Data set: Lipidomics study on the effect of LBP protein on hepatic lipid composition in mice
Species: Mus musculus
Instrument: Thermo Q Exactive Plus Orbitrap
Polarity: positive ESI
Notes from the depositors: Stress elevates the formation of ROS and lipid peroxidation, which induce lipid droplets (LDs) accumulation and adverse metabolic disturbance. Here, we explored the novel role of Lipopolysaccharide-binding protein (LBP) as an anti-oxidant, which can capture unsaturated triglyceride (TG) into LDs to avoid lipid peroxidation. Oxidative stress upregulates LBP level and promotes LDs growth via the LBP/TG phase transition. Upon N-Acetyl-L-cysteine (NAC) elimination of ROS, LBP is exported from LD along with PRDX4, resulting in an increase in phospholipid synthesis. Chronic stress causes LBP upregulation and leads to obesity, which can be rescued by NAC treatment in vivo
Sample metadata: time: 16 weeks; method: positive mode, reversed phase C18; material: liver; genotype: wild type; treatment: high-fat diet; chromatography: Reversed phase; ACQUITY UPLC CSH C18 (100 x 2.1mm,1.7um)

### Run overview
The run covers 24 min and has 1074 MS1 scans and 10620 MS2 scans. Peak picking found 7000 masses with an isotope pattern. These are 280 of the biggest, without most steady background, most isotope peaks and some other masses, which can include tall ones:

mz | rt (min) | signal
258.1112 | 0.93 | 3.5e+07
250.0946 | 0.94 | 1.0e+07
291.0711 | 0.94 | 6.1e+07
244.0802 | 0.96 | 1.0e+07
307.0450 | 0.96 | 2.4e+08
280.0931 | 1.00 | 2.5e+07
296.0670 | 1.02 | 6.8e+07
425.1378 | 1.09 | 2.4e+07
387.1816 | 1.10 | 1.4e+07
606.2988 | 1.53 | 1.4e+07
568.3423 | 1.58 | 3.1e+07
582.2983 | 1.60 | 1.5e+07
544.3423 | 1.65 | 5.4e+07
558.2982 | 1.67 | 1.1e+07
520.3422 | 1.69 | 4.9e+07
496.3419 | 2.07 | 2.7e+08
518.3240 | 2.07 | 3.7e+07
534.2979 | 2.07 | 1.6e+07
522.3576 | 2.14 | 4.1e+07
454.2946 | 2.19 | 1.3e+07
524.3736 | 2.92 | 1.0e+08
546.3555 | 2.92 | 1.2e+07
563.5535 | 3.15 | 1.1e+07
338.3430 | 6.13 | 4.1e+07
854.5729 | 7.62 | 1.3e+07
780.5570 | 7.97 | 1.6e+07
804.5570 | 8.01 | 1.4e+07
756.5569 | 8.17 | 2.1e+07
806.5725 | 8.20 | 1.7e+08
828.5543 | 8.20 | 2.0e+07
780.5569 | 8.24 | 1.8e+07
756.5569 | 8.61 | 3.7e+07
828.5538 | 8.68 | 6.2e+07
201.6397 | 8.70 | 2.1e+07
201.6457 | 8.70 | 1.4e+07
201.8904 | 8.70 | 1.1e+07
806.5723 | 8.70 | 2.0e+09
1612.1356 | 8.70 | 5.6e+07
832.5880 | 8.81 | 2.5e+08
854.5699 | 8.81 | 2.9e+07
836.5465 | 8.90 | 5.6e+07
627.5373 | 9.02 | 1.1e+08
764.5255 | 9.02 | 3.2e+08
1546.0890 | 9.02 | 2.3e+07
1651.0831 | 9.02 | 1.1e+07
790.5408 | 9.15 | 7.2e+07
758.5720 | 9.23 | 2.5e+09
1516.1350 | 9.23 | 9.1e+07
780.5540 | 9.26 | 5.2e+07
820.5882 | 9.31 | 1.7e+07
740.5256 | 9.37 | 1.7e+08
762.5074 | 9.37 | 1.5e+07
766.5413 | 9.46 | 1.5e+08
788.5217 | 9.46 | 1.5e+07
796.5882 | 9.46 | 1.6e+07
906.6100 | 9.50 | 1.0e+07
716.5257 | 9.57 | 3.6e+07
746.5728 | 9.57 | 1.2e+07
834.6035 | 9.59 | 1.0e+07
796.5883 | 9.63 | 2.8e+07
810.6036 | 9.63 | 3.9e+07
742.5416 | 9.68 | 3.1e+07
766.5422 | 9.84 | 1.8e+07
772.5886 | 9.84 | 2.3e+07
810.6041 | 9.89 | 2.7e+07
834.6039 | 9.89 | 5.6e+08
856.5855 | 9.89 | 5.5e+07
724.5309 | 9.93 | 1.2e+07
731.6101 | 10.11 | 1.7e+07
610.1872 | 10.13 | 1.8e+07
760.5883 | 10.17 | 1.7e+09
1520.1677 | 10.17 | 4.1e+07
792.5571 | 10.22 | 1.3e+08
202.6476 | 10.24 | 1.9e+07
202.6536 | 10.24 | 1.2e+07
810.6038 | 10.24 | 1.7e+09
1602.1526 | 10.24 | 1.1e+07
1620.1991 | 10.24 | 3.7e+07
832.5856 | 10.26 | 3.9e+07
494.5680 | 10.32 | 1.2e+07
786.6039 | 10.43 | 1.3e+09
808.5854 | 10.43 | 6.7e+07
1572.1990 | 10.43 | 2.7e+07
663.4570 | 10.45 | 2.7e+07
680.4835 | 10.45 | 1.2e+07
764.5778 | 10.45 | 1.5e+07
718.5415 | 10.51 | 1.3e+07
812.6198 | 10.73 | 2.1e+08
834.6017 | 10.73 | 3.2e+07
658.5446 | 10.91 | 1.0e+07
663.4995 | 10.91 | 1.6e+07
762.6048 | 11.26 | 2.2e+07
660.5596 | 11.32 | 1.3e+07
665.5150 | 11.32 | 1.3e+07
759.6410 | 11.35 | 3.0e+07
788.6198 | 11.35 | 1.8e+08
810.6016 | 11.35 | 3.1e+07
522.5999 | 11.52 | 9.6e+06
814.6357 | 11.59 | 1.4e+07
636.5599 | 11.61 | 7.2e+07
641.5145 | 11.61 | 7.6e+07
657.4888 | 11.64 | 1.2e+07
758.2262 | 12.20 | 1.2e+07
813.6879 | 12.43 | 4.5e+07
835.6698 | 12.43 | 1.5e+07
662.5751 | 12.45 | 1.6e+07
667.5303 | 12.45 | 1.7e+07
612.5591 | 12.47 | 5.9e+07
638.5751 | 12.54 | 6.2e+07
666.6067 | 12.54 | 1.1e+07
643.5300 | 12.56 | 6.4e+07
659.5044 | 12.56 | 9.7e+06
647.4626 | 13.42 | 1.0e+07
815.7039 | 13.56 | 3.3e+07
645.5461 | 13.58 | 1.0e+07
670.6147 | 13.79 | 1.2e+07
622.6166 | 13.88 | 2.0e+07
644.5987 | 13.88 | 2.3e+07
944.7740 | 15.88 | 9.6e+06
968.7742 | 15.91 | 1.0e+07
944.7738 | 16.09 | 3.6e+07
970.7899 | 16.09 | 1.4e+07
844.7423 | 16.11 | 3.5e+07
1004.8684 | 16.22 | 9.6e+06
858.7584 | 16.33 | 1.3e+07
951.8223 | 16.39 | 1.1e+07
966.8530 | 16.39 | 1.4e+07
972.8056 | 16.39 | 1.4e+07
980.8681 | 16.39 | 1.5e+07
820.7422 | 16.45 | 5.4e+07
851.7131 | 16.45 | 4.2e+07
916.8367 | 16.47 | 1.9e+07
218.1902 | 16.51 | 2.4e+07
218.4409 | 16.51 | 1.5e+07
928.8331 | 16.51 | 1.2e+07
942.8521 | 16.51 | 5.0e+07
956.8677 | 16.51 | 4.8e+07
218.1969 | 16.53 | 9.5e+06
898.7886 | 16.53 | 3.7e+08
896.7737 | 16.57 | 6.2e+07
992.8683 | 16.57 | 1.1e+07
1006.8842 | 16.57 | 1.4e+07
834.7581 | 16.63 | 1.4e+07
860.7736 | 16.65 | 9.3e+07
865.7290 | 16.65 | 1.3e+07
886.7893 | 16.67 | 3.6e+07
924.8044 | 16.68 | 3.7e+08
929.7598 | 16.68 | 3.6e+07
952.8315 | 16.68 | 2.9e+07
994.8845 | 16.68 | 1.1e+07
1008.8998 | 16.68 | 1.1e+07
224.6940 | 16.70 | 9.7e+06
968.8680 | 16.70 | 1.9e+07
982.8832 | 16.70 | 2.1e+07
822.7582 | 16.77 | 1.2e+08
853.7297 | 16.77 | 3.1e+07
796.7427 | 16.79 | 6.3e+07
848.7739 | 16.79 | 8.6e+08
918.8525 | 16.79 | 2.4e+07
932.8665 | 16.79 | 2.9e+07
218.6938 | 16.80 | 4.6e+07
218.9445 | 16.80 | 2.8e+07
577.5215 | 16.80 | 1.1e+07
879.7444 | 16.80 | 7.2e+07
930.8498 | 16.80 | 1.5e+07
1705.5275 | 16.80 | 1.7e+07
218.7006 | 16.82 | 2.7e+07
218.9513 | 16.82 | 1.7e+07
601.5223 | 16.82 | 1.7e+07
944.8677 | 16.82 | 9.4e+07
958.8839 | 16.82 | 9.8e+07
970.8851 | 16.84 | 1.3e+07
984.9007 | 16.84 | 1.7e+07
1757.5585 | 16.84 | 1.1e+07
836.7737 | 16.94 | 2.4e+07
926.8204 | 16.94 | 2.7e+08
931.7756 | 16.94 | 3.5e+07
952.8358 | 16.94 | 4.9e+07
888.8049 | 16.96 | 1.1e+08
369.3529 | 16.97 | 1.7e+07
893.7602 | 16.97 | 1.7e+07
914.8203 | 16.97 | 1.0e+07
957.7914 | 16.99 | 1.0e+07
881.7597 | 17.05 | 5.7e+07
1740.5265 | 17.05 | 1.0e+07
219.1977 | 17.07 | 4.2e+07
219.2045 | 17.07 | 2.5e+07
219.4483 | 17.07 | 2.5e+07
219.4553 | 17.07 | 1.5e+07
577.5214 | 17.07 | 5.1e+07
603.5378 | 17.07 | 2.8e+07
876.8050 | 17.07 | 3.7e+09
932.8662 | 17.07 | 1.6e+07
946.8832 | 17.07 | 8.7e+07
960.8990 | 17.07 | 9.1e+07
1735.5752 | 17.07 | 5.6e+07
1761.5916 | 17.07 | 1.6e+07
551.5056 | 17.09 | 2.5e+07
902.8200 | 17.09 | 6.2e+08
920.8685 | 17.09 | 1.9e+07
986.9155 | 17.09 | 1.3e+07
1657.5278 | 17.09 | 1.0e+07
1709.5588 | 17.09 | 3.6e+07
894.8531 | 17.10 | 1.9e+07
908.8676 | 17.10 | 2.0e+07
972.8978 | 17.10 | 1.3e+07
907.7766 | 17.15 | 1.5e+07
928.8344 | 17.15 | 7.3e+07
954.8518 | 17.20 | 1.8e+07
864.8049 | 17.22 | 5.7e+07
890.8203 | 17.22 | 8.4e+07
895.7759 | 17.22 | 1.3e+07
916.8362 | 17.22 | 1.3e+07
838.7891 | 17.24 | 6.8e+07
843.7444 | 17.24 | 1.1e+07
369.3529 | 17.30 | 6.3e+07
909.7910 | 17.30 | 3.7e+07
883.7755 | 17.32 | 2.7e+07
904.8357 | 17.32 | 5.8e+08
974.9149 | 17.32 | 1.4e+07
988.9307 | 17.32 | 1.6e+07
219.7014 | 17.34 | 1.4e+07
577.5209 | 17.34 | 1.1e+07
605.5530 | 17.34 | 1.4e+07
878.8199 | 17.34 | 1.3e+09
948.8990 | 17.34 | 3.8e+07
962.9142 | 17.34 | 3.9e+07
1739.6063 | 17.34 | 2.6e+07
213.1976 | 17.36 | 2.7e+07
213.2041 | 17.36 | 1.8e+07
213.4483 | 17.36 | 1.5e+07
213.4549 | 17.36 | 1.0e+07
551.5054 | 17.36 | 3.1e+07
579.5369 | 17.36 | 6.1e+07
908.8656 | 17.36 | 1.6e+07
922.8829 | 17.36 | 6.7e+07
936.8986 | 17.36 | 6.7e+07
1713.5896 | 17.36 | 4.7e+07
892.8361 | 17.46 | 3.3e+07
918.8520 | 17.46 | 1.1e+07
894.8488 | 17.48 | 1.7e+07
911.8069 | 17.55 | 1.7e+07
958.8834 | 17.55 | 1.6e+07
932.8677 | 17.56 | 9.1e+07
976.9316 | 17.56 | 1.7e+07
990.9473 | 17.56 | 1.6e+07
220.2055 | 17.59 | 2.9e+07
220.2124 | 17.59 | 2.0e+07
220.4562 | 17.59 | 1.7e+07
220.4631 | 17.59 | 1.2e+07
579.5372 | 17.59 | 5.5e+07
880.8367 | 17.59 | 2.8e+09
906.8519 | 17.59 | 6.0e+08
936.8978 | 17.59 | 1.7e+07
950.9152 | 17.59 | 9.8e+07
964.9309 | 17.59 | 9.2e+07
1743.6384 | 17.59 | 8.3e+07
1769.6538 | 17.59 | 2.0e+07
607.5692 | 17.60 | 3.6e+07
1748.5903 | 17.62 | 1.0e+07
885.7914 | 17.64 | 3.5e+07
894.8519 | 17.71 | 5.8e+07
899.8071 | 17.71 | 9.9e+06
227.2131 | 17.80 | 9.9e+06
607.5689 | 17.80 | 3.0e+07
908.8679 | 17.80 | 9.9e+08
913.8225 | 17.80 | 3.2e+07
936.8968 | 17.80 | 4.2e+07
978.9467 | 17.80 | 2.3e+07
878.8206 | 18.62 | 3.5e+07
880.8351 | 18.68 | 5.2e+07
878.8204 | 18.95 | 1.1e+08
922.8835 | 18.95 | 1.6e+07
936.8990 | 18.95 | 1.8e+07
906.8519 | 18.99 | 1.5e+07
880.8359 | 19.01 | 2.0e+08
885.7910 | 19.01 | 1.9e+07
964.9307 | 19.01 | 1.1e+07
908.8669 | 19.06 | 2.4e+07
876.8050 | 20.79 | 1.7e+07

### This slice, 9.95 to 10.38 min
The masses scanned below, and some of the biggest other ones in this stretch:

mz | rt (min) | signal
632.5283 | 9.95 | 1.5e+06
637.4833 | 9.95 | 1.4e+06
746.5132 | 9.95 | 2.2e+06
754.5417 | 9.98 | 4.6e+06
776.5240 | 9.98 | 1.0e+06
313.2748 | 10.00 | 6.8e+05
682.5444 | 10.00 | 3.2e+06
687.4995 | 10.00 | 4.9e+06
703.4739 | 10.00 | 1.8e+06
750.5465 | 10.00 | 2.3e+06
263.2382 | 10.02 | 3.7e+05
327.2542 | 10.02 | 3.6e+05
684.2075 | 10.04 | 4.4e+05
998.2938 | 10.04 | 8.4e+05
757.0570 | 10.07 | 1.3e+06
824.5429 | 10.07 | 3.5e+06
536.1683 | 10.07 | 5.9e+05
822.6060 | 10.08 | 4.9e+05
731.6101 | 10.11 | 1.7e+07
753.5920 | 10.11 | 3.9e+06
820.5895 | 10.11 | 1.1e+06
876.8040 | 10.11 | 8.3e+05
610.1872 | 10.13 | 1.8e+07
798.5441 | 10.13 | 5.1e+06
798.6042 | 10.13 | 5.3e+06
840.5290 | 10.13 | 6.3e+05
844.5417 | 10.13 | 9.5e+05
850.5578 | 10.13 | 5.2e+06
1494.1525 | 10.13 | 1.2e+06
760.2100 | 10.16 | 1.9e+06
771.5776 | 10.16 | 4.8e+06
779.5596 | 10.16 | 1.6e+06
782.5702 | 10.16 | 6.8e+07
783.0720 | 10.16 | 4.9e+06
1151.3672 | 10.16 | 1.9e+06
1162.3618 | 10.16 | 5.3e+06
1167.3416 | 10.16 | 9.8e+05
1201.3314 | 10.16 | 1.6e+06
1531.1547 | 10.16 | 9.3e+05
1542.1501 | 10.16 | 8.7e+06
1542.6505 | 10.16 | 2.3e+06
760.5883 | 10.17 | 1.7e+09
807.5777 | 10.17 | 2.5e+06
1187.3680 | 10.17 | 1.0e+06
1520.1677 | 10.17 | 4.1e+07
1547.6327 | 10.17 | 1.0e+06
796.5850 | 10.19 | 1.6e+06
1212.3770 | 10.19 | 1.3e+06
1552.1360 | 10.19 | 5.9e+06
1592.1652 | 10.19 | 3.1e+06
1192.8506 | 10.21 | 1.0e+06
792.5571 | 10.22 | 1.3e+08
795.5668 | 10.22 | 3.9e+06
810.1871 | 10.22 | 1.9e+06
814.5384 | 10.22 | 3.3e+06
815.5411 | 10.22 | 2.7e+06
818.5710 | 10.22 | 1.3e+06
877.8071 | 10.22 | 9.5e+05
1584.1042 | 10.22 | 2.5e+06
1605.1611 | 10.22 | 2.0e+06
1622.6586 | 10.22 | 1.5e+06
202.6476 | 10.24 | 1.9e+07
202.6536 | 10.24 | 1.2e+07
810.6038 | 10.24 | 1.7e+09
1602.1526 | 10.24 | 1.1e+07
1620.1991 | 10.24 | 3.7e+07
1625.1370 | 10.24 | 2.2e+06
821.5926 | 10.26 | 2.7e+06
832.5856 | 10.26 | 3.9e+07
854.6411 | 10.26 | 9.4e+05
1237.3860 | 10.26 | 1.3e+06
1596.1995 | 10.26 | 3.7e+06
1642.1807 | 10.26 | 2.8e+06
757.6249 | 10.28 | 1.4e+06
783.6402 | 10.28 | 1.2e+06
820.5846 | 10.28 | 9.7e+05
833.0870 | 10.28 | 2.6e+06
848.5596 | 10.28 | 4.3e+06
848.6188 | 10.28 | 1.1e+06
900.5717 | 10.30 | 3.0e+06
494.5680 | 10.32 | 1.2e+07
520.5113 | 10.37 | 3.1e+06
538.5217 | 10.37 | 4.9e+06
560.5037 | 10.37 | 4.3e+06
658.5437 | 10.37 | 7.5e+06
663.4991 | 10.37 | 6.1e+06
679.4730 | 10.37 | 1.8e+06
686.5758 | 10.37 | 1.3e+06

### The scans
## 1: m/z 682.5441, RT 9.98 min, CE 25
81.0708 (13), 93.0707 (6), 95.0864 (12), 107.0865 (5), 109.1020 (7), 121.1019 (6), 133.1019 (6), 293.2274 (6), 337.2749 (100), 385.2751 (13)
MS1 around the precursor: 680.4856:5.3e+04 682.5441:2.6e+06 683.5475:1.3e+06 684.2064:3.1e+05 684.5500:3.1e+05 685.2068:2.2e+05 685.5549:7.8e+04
diacylglycerol; DG 18:2_22:6; C43H68O5; [M+NH4]+. Double-bond positions are not determined.
Assigned peaks: 81.0708 = C6H9+; 93.0707 = C7H9+; 95.0864 = C7H11+; 107.0865 = C8H11+; 109.1020 = C8H13+; 121.1019 = C9H13+; 133.1019 = C10H13+

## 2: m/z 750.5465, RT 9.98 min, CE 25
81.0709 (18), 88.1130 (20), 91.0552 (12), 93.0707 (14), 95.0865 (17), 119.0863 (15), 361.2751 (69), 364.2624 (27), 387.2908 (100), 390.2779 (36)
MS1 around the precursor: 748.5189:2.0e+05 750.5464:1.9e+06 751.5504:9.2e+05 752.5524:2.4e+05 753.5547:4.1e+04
The ion is C43H77NO7P+.

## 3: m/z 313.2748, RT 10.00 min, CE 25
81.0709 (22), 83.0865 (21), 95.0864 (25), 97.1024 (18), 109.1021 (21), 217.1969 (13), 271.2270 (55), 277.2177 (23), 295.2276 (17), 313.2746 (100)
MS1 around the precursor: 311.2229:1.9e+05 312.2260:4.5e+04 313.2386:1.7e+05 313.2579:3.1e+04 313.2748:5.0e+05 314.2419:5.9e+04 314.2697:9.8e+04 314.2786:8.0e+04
The ion is C19H37O3+. May be an in-source fragment.
Assigned peaks: 81.0709 = C6H9+; 83.0865 = C6H11+; 95.0864 = C7H11+; 97.1024 = C7H13+; 109.1021 = C8H13+; 217.1969 = C16H25+; 313.2746 = precursor

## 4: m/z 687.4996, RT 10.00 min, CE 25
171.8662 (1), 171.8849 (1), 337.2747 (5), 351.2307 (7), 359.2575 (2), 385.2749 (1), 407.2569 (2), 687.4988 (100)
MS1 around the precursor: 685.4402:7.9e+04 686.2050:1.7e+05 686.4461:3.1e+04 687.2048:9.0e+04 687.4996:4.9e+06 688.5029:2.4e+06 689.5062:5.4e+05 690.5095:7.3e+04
Elutes with scan 1, and the two masses fit one molecule, C43H68O5, as [M+NH4]+ there and [M+Na]+ here. The ion is then C43H68NaO5+.

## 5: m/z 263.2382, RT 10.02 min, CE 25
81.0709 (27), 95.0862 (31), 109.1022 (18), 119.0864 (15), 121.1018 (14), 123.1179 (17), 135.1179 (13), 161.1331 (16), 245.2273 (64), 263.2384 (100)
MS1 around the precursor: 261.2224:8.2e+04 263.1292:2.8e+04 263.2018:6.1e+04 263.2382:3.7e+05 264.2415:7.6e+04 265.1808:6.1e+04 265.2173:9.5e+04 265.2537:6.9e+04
The ion is C18H31O+.
Assigned peaks: 81.0709 = C6H9+ (loss of C12H22O); 95.0862 = C7H11+ (loss of C11H20O); 109.1022 = C8H13+ (loss of C10H18O); 119.0864 = C9H11+ (loss of C9H20O); 121.1018 = C9H13+ (loss of C9H18O); 123.1179 = C9H15+ (loss of C9H16O); 135.1179 = C10H15+ (loss of C8H16O); 161.1331 = C12H17+ (loss of C6H14O); 263.2384 = precursor

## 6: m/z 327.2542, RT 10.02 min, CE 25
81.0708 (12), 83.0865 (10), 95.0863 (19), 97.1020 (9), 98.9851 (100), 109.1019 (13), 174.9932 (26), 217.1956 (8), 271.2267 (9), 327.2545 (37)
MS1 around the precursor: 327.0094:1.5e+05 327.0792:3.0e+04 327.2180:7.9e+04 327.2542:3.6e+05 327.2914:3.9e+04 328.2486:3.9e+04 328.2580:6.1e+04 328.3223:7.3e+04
The ion is C19H35O4+. A better scan would help confirm this. Much of the strong signal is not assigned to this ion.

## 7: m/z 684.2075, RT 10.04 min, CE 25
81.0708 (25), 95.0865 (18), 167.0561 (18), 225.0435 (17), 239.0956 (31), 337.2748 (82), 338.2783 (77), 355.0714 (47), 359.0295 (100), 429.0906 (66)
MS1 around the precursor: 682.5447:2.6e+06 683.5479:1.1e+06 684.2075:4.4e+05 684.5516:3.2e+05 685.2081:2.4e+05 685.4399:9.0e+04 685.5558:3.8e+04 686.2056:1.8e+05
Likely siloxane background ion.

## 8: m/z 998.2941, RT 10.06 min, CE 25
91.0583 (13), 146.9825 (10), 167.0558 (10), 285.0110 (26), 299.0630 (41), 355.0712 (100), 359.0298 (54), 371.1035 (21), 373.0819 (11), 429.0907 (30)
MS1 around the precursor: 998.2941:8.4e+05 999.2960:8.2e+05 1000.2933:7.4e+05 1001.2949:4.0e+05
Likely siloxane background ion.

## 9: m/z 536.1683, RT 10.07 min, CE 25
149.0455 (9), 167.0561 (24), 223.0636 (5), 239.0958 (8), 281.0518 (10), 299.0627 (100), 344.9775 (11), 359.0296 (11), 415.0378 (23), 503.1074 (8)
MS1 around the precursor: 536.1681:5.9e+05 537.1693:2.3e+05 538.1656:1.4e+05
Likely siloxane background ion.

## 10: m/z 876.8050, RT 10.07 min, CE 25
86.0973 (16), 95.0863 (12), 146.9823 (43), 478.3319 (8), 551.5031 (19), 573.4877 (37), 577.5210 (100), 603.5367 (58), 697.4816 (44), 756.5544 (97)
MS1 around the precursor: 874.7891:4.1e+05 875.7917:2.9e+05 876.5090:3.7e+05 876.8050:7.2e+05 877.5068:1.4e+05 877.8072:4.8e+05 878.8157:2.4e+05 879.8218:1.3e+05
The ion is C55H106NO6+. Much of the strong signal is not assigned to this ion.

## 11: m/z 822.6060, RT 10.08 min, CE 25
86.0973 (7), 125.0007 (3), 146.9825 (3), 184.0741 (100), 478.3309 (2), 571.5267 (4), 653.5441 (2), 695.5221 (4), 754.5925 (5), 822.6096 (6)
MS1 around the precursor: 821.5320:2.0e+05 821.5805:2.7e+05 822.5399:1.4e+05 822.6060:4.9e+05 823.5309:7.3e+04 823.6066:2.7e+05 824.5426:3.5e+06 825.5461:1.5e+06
Best ion formula, uncertain: C47H85NO8P+.
Assigned peaks: 86.0973 = C5H12N+; 184.0741 = C5H15NO4P+; 695.5221 = C44H72O4P+; 822.6096 = precursor

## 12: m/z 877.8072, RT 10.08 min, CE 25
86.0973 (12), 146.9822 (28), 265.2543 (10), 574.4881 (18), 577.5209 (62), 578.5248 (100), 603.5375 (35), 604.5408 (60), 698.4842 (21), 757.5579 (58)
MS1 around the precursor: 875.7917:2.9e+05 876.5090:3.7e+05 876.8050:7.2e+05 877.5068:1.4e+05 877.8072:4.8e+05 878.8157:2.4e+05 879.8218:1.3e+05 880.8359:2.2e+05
The ion is C55H106NO6+. What was isolated is the M+1 isotope of that ion.

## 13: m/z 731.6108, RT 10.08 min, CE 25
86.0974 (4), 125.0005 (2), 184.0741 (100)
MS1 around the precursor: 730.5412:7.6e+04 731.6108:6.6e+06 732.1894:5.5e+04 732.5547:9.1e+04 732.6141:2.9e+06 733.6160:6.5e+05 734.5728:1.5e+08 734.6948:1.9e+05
The ion is C41H84N2O6P+.
Assigned peaks: 86.0974 = C5H12N+; 184.0741 = C5H15NO4P+

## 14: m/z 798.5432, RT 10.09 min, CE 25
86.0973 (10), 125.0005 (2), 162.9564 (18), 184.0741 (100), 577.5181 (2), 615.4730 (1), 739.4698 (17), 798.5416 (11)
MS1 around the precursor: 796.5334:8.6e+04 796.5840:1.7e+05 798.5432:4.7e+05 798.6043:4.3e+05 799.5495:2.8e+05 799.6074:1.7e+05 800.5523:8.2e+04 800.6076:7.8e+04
Likely formula C42H82NO8P ([M+K]+, ion C42H82KNO8P+).
Assigned peaks: 86.0973 = C5H12N+; 162.9564 = C2H5KO4P+; 798.5416 = precursor

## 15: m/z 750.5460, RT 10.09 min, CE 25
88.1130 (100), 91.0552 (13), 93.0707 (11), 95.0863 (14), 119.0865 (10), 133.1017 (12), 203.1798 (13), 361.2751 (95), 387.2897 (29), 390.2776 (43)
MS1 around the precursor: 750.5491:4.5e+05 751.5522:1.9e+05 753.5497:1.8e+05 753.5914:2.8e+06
Lipid PE O-38:6 (C43H76NO7P, [M+H]+); chains and positions are not fixed.

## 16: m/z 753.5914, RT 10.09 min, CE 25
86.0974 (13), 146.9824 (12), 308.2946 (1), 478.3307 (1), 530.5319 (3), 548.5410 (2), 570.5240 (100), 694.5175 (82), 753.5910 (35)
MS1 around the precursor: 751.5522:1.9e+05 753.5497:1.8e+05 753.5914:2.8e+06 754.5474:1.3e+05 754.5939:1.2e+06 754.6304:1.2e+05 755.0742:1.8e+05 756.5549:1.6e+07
The ion is C41H83N2NaO6P+.

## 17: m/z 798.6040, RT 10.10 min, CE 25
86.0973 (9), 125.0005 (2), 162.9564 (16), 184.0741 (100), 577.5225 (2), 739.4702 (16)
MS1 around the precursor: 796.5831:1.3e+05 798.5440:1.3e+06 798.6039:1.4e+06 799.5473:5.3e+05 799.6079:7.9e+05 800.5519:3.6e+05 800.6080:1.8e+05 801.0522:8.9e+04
The ion is C45H85NO8P+.
Assigned peaks: 86.0973 = C5H12N+; 184.0741 = C5H15NO4P+

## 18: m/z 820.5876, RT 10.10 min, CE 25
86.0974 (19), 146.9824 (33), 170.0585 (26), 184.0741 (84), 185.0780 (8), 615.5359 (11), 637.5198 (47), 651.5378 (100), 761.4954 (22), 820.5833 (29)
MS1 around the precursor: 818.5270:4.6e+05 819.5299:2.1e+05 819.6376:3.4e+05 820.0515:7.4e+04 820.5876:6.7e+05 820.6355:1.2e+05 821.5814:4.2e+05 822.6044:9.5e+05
Tentatively CCC=CCC=CCC=CCC=CCC=CCC=CCCC(=O)OC(COC(=O)CCCCCCCCCCCCCCCCC)COP(=O)(O)OCCN(C)C or a related isomer (C47H82NO8P, [M+H]+). A better scan would help confirm this.
Assigned peaks: 86.0974 = C5H12N+; 170.0585 = C4H13NO4P+; 184.0741 = C5H15NO4P+; 637.5198 = C35H74O7P+ (loss of C12H9NO); 820.5833 = precursor
Chance of each structure for C47H82NO8P [M+H]+: CCC=CCC=CCC=CCC=CCC=CCC=CCCC(=O)OC(COC(=O)CCCCCCCCCCCCCCCCC)COP(=O)(O)OCCN(C)C 33%; CCC=CCC=CCC=CCC=CCC=CCC=CCCC(=O)OCC(COP(=O)(O)OCCN(C)C)OC(=O)CCCCCCCCCCCCCCCCC 26%; CCC=CCC=CCC=CCC=CCCCCCCC(=O)OC(COC(=O)CCCCCCCCCC=CCC=CCCCCC)COP(=O)(O)OCCN(C)C 4%; other 37%

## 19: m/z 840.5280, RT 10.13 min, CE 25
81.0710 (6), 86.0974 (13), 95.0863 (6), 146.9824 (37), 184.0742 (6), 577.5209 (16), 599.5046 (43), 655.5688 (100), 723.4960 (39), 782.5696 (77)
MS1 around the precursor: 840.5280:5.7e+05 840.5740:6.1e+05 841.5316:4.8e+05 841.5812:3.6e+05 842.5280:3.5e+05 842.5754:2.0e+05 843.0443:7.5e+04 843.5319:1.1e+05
Fragments with one fitting formula: 95.0863 C7H11+, 86.0974 C5H12N+, 81.0710 C6H9+. No formula scored well. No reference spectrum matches. The spectrum may be mixed.

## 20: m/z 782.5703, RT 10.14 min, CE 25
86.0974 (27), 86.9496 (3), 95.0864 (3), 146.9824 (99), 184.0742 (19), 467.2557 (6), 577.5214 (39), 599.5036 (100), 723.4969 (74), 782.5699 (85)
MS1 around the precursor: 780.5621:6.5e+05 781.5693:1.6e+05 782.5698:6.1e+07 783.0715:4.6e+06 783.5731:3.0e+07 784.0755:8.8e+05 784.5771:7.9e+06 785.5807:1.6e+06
Elutes with scan 14, and the two masses fit one molecule, C42H82NO8P, as [M+K]+ there and [M+Na]+ here. That would make the ion C42H82NNaO8P+.
Assigned peaks: 86.0974 = C5H12N+; 146.9824 = C2H5NaO4P+; 467.2557 = C23H41NaO6P+; 577.5214 = C35H70NaO4+; 723.4969 = C39H73NaO8P+ (loss of C3H9N); 782.5699 = precursor

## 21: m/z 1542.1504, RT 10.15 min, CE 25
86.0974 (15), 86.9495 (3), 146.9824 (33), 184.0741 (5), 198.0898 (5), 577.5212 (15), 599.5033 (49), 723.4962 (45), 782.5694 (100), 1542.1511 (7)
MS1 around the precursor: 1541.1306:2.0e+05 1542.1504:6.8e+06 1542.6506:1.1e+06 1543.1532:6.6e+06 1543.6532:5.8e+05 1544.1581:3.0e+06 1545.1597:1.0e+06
Elutes with scan 14, and together they fit one molecule, C42H82NO8P, as [M+K]+ there and [2M+Na]+ here. That would make the ion C84H164N2NaO16P2+.

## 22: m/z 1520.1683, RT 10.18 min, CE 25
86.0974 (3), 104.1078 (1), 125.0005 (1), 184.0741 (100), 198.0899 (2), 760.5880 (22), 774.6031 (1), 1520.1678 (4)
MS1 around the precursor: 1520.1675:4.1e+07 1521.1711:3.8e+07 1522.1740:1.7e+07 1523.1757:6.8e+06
Likely the lipid PC 34:1 (C42H82NO8P, [2M+H]+). Another ion of the same compound would help confirm this.
Assigned peaks: 184.0741 = C5H15NO4P+; 1520.1678 = precursor

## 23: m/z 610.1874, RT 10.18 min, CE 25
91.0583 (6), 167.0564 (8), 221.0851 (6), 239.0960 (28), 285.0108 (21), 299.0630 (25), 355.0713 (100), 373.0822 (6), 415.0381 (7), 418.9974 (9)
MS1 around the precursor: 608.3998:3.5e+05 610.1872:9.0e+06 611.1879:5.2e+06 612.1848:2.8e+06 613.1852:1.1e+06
Likely siloxane background ion.

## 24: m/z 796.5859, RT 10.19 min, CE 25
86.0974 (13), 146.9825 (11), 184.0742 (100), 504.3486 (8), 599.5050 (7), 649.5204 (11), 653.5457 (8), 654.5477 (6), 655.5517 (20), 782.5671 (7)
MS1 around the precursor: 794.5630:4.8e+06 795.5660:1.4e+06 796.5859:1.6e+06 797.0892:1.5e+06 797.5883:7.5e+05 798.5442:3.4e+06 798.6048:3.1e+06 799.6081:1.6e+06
Best ion formula, uncertain: C45H83NO8P+.
Assigned peaks: 86.0974 = C5H12N+; 184.0742 = C5H15NO4P+; 504.3486 = C26H51NO6P+; 649.5204 = C36H74O7P+ (loss of C9H9NO); 654.5477 = C35H77NO7P+ (loss of C10H6O)

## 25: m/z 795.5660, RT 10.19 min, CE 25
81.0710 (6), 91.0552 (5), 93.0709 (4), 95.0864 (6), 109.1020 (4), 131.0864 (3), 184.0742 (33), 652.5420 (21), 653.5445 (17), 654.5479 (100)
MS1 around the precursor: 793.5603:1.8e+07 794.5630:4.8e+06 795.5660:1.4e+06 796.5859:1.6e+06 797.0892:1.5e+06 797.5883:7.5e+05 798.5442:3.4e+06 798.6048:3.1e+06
Neutral losses: C2H8NO4P to 654.5479. Fragments with one fitting formula: 95.0864 C7H11+, 81.0710 C6H9+. No formula scored well. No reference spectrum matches.

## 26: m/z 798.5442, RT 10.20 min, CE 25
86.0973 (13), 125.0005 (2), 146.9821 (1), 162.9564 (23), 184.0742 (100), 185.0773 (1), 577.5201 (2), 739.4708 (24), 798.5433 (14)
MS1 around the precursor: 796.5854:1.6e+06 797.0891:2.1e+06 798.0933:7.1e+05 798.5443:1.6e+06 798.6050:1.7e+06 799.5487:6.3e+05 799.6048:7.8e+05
Likely formula C42H82NO8P ([M+K]+, ion C42H82KNO8P+). Likely class: Glycerophospholipids. The spectrum may be mixed.
Assigned peaks: 86.0973 = C5H12N+; 162.9564 = C2H5KO4P+; 739.4708 = C39H73KO8P+ (loss of C3H9N); 798.5433 = precursor

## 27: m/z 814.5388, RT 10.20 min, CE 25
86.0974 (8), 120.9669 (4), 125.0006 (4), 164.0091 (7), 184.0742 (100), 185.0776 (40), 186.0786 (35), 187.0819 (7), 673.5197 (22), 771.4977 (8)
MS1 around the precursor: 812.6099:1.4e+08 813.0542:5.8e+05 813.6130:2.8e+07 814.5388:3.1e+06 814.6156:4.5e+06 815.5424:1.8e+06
Best ion formula, uncertain: C45H78NNaO8P+. The spectrum may be mixed.
Assigned peaks: 86.0974 = C5H12N+; 164.0091 = C2H8NNaO4P+; 186.0786 = C8H12NO4+; 771.4977 = C43H73NaO8P+ (loss of C2H5N)

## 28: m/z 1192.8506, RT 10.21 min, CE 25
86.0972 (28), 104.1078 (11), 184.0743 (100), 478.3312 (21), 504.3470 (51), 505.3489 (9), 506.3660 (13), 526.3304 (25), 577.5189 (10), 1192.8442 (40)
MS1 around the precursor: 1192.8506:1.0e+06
Fragments with one fitting formula: 104.1078 C5H14NO+, 86.0972 C5H12N+. No formula scored well. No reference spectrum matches.

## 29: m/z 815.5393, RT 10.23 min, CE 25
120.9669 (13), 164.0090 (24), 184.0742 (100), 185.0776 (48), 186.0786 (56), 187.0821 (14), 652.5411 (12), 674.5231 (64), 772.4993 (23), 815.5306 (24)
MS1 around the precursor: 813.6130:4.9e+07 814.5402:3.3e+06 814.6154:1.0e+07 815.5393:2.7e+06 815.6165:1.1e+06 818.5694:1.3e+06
Best ion formula, uncertain: C45H78NNaO8P+. What was isolated is the M+1 isotope of that ion.

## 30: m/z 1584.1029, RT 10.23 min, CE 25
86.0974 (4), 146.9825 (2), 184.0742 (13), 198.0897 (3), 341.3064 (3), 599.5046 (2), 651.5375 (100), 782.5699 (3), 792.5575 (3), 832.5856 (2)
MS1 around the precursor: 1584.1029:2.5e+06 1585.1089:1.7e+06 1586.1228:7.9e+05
The ion is C90H157N2O16P2+. Another ion of the same compound would help confirm this. Much of the strong signal is not assigned to this ion.

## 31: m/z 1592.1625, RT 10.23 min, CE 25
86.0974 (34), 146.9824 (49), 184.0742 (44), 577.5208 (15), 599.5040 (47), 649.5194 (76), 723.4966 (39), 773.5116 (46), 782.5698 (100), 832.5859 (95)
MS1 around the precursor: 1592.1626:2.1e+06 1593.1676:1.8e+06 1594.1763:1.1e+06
Best ion formula, uncertain: C90H165N2O16P2+. Another ion of the same compound would help confirm this. Much of the strong signal is not assigned to this ion.

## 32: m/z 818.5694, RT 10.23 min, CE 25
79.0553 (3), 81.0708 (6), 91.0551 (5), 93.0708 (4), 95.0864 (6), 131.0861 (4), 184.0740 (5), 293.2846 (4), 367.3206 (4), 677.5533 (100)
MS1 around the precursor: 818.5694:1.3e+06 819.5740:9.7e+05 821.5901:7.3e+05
The ion is C47H81NO8P+.

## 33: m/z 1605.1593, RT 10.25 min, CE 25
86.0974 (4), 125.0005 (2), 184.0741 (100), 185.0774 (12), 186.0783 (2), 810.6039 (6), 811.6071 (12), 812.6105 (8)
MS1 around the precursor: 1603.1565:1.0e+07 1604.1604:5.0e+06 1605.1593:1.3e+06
Likely the lipid PE 40:5 (C45H80NO8P, [2M+NH4]+). Another ion of the same compound would help confirm this.

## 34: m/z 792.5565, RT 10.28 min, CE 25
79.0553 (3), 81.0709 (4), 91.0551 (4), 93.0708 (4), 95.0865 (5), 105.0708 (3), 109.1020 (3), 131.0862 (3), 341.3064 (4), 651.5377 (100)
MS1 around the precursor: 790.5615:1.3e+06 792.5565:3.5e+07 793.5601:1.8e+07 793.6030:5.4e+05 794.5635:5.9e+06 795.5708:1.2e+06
Level 3: PE 40:6 | C45H78NO8P | [M+H]+.
Assigned peaks: 95.0865 = C7H11+

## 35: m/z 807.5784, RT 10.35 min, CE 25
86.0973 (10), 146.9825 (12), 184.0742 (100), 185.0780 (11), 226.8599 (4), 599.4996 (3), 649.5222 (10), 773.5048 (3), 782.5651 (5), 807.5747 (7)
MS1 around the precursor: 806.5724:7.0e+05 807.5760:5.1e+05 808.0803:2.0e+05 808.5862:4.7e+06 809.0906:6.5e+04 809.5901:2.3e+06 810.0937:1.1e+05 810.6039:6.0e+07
Likely the lipid PC 38:6 (C46H80NO8P, [M+H]+). What was isolated is the M+1 isotope of that ion.

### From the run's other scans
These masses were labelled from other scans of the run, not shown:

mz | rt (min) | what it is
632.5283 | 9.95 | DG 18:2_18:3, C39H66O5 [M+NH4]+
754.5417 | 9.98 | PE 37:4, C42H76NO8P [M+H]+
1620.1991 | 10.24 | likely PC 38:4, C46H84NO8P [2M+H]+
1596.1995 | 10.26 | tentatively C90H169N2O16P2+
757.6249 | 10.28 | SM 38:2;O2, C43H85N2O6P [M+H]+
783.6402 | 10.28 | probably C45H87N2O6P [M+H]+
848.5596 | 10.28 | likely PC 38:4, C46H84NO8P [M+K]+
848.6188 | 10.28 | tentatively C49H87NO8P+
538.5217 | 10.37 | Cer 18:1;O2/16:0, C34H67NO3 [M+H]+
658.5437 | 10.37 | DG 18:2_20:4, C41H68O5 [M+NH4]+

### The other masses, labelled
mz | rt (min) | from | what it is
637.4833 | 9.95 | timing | probably [M+Na]+ of the molecule that gives 632.5283 (DG 18:2_18:3)
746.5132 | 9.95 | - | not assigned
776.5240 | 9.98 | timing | probably [M+Na]+ of the molecule that gives 754.5417 (PE 37:4)
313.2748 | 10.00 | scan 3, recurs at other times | C19H37O3+ (perhaps background, or a peak's tail)
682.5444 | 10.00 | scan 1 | DG 18:2_22:6, C43H68O5 [M+NH4]+
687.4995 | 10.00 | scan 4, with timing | probably [M+Na]+ of the molecule that gives 682.5444 (DG 18:2_22:6)
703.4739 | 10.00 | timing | probably [M+K]+ of the molecule that gives 682.5444 (DG 18:2_22:6)
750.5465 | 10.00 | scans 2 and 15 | likely PE O-38:6, C43H76NO7P [M+H]+
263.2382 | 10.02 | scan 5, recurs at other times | C18H31O+ (perhaps background, or a peak's tail)
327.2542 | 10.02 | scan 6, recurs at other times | probably C19H35O4+ (the spectrum may be mixed) (perhaps background, or a peak's tail)
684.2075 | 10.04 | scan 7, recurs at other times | probably a siloxane background ion (perhaps background, or a peak's tail)
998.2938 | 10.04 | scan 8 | probably a siloxane background ion
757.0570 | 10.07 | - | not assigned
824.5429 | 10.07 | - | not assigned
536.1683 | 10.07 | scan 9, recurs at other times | probably a siloxane background ion (perhaps background, or a peak's tail)
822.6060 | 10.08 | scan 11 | tentatively C47H85NO8P+
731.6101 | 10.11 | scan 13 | C41H84N2O6P+
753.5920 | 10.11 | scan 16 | probably C41H83N2NaO6P+
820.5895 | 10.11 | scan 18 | tentatively CCC=CCC=CCC=CCC=CCC=CCC=CCCC(=O)OC(COC(=O)CCCCCCCCCCCCCCCCC)COP(=O)(O)OCCN(C)C or an isomer, C47H82NO8P [M+H]+
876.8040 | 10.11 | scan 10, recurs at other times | probably C55H106NO6+ (the spectrum may be mixed) (perhaps background, or a peak's tail)
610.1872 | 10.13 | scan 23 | probably a siloxane background ion
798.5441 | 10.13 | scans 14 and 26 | probably C42H82NO8P [M+K]+
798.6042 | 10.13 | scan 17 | C45H85NO8P+
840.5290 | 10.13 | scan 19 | not assigned
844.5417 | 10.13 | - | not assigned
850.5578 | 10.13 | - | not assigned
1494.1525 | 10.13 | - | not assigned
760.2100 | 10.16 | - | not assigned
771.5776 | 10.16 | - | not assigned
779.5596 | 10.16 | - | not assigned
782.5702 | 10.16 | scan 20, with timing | probably [M+Na]+ of the molecule that gives 1520.1677 (likely PC 34:1)
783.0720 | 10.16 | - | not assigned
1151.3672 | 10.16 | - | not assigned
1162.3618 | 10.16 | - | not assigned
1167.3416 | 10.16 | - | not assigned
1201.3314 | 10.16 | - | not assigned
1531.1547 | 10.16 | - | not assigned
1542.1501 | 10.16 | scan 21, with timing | probably [2M+Na]+ of the molecule that gives 1520.1677 (likely PC 34:1)
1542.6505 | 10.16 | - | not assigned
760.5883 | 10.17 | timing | probably [M+H]+ of the molecule that gives 1520.1677 (likely PC 34:1)
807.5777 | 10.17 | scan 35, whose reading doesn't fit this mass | not assigned
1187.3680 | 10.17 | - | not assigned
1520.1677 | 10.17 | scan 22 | likely PC 34:1, C42H82NO8P [2M+H]+
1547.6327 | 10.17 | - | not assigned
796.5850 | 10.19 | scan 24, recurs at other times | tentatively C45H83NO8P+ (perhaps background, or a peak's tail)
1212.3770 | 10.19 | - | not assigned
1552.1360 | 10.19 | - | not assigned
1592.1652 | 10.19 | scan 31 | tentatively C90H165N2O16P2+ (the spectrum may be mixed)
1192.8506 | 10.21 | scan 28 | not assigned
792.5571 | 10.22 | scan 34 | PE 40:6, C45H78NO8P [M+H]+
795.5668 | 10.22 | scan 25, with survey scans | probably an isotope peak of 792.5571
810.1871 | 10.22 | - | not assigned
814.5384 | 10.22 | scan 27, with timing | probably [M+Na]+ of the molecule that gives 792.5571 (PE 40:6)
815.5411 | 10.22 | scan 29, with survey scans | probably an isotope peak of 814.5384
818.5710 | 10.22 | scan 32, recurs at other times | probably C47H81NO8P+ (perhaps background, or a peak's tail)
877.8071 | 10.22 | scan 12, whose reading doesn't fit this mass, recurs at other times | not assigned (perhaps background, or a peak's tail)
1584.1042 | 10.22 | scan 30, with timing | probably [2M+H]+ of the molecule that gives 792.5571 (PE 40:6)
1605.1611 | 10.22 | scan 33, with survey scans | probably an isotope peak of 1602.1526, and not the ion that its scan alone suggests
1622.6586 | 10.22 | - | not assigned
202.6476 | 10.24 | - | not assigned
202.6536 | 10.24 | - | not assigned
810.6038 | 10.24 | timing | probably [M+H]+ of the molecule that gives 848.5596 (likely PC 38:4)
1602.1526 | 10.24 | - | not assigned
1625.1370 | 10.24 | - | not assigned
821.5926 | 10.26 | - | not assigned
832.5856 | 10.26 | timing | probably [M+Na]+ of the molecule that gives 848.5596 (likely PC 38:4)
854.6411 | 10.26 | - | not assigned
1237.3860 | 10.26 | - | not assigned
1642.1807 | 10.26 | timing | probably [2M+Na]+ of the molecule that gives 848.5596 (likely PC 38:4)
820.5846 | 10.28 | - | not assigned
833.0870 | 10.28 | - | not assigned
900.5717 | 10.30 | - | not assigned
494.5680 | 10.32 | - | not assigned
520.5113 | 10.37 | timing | probably [M+H-H2O]+ of the molecule that gives 538.5217 (Cer 18:1;O2/16:0)
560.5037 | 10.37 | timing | probably [M+Na]+ of the molecule that gives 538.5217 (Cer 18:1;O2/16:0)
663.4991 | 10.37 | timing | probably [M+Na]+ of the molecule that gives 658.5437 (DG 18:2_20:4)
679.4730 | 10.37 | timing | probably [M+K]+ of the molecule that gives 658.5437 (DG 18:2_20:4)
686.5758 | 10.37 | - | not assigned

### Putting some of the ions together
- At 9.95 min, 2 masses probably come from one molecule, DG 18:2_18:3 (C39H66O5): 632.5283 [M+NH4]+ and 637.4833 [M+Na]+.
- At 9.98 min, 2 masses probably come from one molecule, PE 37:4 (C42H76NO8P): 754.5417 [M+H]+ and 776.5240 [M+Na]+.
- At 10.00 min, 3 masses probably come from one molecule, DG 18:2_22:6 (C43H68O5): 682.5444 [M+NH4]+, 687.4995 [M+Na]+ and 703.4739 [M+K]+.
- At 10.17 min, 4 masses probably come from one molecule, likely PC 34:1 (C42H82NO8P): 1520.1677 [2M+H]+, 760.5883 [M+H]+, 782.5702 [M+Na]+ and 1542.1501 [2M+Na]+.
- At 10.22 min, 3 masses probably come from one molecule, PE 40:6 (C45H78NO8P): 792.5571 [M+H]+, 814.5384 [M+Na]+ and 1584.1042 [2M+H]+.
- At 10.28 min, 4 masses probably come from one molecule, likely PC 38:4 (C46H84NO8P): 848.5596 [M+K]+, 810.6038 [M+H]+, 832.5856 [M+Na]+ and 1642.1807 [2M+Na]+.
- At 10.37 min, 3 masses probably come from one molecule, DG 18:2_20:4 (C41H68O5): 658.5437 [M+NH4]+, 663.4991 [M+Na]+ and 679.4730 [M+K]+.
- At 10.37 min, 3 masses probably come from one molecule, Cer 18:1;O2/16:0 (C34H67NO3): 538.5217 [M+H]+, 560.5037 [M+Na]+ and 520.5113 [M+H-H2O]+.